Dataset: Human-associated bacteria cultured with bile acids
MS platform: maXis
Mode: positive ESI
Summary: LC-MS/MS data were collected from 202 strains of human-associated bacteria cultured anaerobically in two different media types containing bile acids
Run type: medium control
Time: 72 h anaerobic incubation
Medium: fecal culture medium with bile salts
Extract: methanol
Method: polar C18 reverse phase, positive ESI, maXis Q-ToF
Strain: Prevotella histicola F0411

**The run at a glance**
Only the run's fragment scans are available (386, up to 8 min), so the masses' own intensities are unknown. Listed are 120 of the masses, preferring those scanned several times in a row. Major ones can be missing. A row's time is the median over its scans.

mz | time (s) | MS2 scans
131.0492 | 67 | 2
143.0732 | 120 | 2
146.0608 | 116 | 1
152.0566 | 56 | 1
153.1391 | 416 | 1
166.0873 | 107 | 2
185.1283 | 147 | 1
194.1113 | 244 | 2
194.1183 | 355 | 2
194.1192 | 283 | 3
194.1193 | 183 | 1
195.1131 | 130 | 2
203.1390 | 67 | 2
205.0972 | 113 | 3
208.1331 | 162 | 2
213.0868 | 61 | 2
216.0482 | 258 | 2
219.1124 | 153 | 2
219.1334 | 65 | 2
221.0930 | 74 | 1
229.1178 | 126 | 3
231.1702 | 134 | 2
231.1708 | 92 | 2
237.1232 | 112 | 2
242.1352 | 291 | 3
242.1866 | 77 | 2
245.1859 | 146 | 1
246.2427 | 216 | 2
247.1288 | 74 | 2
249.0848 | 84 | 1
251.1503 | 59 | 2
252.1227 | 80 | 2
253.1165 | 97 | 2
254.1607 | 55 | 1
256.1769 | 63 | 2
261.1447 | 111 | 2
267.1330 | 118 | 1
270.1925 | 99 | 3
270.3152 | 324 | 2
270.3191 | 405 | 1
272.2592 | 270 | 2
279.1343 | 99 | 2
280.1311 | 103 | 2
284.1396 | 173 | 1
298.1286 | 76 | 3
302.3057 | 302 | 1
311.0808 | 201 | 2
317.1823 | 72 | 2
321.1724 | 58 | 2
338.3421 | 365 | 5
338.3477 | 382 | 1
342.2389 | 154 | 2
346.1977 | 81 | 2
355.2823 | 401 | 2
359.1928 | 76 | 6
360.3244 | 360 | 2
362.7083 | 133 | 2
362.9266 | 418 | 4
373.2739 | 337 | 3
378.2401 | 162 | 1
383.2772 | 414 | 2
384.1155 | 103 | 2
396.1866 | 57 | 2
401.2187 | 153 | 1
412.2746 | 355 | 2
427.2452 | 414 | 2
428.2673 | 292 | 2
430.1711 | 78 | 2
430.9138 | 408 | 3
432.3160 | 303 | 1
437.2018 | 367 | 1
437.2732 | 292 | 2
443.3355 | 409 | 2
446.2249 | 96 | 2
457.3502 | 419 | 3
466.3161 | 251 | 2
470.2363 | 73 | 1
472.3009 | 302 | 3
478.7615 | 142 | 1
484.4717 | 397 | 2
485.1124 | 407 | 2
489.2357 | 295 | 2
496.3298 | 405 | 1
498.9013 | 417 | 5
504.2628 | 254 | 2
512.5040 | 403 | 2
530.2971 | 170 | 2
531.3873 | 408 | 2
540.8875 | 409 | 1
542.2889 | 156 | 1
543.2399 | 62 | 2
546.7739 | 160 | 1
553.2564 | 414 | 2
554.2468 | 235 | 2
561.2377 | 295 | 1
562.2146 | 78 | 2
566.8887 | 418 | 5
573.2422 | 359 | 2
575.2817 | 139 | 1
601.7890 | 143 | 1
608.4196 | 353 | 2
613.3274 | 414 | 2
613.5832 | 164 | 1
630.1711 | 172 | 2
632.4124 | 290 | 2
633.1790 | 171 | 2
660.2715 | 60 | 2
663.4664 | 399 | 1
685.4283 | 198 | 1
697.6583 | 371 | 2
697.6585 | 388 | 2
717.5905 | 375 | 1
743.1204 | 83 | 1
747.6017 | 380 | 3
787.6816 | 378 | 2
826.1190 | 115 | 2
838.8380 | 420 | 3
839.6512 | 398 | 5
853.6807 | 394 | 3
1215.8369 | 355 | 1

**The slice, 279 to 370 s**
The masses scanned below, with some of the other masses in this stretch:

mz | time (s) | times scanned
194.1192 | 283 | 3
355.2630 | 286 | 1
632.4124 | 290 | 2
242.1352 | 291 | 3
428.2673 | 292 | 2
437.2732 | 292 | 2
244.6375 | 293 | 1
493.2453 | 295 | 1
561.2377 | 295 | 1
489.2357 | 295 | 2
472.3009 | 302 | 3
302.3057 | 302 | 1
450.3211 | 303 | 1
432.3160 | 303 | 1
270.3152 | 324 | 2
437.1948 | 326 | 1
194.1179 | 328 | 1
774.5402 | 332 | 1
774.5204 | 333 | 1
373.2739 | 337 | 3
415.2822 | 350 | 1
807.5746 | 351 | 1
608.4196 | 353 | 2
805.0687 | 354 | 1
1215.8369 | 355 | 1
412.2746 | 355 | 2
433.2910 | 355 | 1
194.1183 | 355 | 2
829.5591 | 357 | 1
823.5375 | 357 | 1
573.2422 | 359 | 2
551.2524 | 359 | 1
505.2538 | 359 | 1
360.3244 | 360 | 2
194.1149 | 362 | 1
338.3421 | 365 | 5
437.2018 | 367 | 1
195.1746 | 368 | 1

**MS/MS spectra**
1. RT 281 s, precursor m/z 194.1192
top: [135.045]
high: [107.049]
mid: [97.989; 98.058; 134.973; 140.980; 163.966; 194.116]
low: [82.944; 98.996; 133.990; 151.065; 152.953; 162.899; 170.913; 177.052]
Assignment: Neutral losses: C3H9N to 135.045. Low-mass fragments fit 107.049 C7H7O+.

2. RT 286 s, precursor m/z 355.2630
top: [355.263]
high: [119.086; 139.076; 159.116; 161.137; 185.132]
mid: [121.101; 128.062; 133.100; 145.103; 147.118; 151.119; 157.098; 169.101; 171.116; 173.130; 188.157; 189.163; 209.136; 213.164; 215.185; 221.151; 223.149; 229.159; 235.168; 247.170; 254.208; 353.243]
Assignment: Composition C24H35O2+; not identified further.

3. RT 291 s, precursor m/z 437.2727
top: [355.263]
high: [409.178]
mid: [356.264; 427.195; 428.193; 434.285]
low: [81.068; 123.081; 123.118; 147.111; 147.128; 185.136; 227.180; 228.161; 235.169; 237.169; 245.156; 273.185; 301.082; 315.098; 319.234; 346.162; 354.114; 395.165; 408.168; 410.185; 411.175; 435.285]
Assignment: Tentative composition C25H41O4S+. This scan alone may not settle the call. Some main peaks are unassigned, so the spectrum may be mixed.

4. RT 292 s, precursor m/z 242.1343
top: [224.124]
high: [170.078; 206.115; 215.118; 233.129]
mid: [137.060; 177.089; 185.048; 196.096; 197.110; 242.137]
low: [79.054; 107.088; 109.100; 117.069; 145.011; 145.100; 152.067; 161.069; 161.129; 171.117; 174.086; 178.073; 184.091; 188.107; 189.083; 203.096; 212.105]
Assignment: Neutral losses: H2O to 224.124.

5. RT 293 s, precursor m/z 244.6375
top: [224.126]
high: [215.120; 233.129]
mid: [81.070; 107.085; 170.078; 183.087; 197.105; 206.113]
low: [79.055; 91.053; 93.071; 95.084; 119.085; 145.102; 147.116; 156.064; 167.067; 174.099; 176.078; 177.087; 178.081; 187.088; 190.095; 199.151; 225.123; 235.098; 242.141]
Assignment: Not annotated.

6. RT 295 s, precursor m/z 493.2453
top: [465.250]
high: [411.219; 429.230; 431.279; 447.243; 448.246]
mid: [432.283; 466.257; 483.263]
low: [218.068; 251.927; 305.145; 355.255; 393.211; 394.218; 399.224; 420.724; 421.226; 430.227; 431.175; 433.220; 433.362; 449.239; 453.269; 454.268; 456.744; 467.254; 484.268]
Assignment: Tentative composition C27H33N4O5+. This scan alone may not settle the call. Confidence 0.81.
Annotated peaks:
- 393.211 C19H29N4O5+
- 429.230 C26H29N4O2+
- 448.246 C26H32N4O3+•
- 465.250 C26H33N4O4+

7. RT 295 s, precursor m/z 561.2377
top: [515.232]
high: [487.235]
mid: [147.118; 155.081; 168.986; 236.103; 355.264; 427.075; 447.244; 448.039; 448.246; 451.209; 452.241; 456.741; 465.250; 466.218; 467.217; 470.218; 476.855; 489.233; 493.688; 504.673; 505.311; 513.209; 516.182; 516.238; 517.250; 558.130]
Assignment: Neutral losses: CO2 to 517.250, CH2O2 to 515.232, C2H2O3 to 487.235.

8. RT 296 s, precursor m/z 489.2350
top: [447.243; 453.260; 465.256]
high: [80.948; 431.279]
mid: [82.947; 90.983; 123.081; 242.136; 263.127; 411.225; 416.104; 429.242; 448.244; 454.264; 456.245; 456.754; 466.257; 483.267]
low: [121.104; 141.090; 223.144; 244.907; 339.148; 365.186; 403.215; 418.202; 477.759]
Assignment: Neutral losses: HCl to 453.260. Low-mass fragments fit 123.081 C8H11O+.

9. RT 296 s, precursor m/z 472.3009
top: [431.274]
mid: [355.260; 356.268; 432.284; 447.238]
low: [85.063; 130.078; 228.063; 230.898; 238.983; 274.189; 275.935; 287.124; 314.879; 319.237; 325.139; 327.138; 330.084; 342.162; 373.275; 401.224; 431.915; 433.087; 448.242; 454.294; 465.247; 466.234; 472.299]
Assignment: Tentative composition C26H43NNaO5+. This scan alone may not settle the call. Confidence 0.64.
Possible structures for C26H43NO5 [M+Na]+ (probability):
- 0.15 glycodeoxycholic acid, CC(CCC(=O)NCC(=O)O)C1CCC2C3CCC4CC(O)CCC4(C)C3CC(O)C12C
- 0.03 CC(CCC(=O)O)C1CCC2C3CCC4CC(OC(=O)CN)CCC4(C)C3CC(O)C12C
- 0.82 none of these
Annotated peaks:
- 228.063 C11H11NNaO3+
- 355.260 C22H36NaO2+
- 356.268 C22H37NaO2+•
- 373.275 C24H37O3+
- 431.274 C24H40NaO5+
- 432.284 C24H41NaO5+•
- 454.294 C26H41NNaO4+
- 472.299 C26H43NNaO5+ precursor

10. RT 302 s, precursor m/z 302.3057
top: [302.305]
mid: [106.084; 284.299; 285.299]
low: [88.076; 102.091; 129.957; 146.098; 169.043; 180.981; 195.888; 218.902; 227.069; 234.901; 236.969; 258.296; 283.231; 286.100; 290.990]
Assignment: Tentative composition C18H40NO2+.

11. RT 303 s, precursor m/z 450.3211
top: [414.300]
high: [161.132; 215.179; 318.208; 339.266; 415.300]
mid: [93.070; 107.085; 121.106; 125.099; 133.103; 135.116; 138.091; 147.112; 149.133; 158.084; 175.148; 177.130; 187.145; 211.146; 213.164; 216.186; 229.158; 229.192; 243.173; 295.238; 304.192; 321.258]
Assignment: Tentative: glycodeoxycholic acid (C26H43NO5, [M+H]+), CC(CCC(=O)NCC(=O)O)C1CCC2C3CCC4CC(O)CCC4(C)C3CC(O)C12C, or a close isomer. Alternative with the same formula: Glycoursodeoxycholic acid (CC(CCC(=O)NCC(=O)O)C1CCC2C3C(O)CC4CC(O)CCC4(C)C3CCC12C).
Annotated peaks:
- 107.085 C8H11+
- 135.116 C10H15+
- 149.133 C11H17+
- 161.132 C12H17+
- 175.148 C13H19+
- 213.164 C16H21+
- 215.179 C16H23+
- 229.158 C16H21O+
- 243.173 C17H23O+
- 304.192 C18H26NO3+
- 321.258 C24H33+
- 339.266 C24H35O+
- 414.300 C26H40NO3+

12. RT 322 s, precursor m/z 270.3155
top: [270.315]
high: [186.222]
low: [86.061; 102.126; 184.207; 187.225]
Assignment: Composition C18H40N+; not identified further. Confidence 0.98. Class: Organonitrogen compounds. This scan alone may not settle the call.
Annotated peaks:
- 184.207 C12H26N+
- 186.222 C12H28N+
- 270.315 C18H40N+ precursor

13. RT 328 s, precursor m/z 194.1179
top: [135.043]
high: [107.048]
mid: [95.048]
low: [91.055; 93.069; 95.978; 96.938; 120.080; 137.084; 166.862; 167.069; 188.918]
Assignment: Composition C11H16NO2+; not identified further. This scan alone may not settle the call.

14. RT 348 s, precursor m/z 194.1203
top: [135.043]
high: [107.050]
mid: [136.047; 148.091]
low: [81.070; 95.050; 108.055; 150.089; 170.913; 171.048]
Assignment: No confident match or formula.

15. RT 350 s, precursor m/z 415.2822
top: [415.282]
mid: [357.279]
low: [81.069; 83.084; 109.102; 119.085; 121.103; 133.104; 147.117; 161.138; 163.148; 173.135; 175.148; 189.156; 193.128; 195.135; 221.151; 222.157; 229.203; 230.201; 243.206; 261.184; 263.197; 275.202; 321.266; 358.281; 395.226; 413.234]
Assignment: Ion C24H40NaO4+, likely [M+Na]+ of C24H40O4; structure open. Confidence 0.74. Class: Steroids and steroid derivatives.
Possible structures for C24H40O4 [M+Na]+ (probability):
- 0.07 Deoxycholic acid, CC(CCC(=O)O)C1CCC2C3CCC4CC(O)CCC4(C)C3CC(O)C12C
- 0.05 ChenoDeoxyCholic acid, CC(CCC(=O)O)C1CCC2C3C(O)CC4CC(O)CCC4(C)C3CCC12C
- 0.05 1beta,3alpha-Dihydroxy-5beta-cholan-24-oic Acid, CC(CCC(=O)O)C1CCC2C3CCC4CC(O)CC(O)C4(C)C3CCC12C
- 0.04 CC(CCC(=O)O)C1CCC2C3C(O)C(O)C4CCCCC4(C)C3CCC12C
- 0.04 Avideoxycholic acid, CC(CCC(=O)O)C1C(O)CC2C3CCC4CC(O)CCC4(C)C3CCC21C
- 0.75 none of these
Annotated peaks:
- 81.069 C6H9+
- 109.102 C8H13+
- 119.085 C9H11+
- 147.117 C11H15+
- 163.148 C12H19+
- 175.148 C13H19+
- 195.135 C10H20NaO2+
- 221.151 C12H22NaO2+
- 263.197 C15H28NaO2+
- 357.279 C24H37O2+
- 415.282 C24H40NaO4+ precursor

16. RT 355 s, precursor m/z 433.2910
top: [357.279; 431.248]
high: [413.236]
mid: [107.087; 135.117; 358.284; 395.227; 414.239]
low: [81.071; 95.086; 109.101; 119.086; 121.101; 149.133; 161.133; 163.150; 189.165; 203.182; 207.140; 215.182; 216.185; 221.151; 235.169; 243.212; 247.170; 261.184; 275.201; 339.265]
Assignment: Composition C24H42NaO5+; not identified further. Another ion of the same compound would help confirm this. Some main peaks are unassigned, so the spectrum may be mixed.

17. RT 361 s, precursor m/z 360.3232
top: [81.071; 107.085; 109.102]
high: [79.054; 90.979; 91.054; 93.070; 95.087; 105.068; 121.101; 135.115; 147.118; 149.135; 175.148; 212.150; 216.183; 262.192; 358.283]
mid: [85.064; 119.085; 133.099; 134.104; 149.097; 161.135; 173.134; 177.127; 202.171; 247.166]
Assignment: Tentative composition C22H43NNaO+. Another ion of the same compound would help confirm this.

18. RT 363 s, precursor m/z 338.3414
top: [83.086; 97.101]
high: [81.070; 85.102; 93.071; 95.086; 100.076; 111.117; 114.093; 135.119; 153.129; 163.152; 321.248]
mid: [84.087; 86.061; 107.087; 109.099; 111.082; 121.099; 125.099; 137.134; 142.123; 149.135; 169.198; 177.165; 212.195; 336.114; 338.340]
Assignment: Composition C22H44NO+; not identified further. This scan alone may not settle the call.

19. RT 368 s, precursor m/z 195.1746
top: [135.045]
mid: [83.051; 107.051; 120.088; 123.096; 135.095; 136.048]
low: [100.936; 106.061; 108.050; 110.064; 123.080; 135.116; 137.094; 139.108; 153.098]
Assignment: Composition C13H23O+; not identified further. This scan alone may not settle the call. Some main peaks are unassigned, so the spectrum may be mixed.

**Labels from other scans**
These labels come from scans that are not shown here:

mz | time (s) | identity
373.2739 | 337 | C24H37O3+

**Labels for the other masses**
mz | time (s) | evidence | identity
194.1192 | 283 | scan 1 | unlabelled
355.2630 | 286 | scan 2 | probably C24H35O2+
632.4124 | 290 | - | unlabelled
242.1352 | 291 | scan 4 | unlabelled
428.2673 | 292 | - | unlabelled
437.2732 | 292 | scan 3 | tentatively C25H41O4S+ (the spectrum may be mixed)
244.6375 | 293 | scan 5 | unlabelled
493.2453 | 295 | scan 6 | tentatively C27H33N4O5+
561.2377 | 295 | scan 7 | unlabelled
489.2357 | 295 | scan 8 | unlabelled
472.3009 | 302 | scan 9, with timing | probably [M+Na]+ of the molecule that gives 450.3211 (tentatively glycodeoxycholic acid or an isomer)
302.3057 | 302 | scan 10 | tentatively C18H40NO2+
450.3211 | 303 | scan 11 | tentatively glycodeoxycholic acid or an isomer, C26H43NO5 [M+H]+
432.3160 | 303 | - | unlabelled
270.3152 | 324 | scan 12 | probably C18H40N+
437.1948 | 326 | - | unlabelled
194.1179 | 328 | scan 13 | probably C11H16NO2+
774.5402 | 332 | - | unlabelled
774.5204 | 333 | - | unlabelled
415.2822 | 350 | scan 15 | probably C24H40O4 [M+Na]+
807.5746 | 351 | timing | probably [2M+Na]+ of the molecule that gives 415.2822 (C24H40O4)
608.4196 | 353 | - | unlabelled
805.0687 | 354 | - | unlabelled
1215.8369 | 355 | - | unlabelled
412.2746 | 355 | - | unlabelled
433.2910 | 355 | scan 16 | probably C24H42NaO5+ (the spectrum may be mixed)
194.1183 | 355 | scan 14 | unlabelled
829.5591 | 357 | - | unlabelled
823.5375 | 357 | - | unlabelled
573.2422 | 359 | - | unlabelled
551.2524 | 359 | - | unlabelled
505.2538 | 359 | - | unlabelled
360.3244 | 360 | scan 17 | tentatively C22H43NNaO+
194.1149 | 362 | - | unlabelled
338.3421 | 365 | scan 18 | probably C22H44NO+
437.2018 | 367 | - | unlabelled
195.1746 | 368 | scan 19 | probably C13H23O+ (the spectrum may be mixed)

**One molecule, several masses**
- At 303 s, 2 masses probably come from one molecule, tentatively glycodeoxycholic acid or an isomer (C26H43NO5): 450.3211 [M+H]+ and 472.3009 [M+Na]+.
- At 350 s, 2 masses probably come from one molecule, C24H40O4: 415.2822 [M+Na]+ and 807.5746 [2M+Na]+.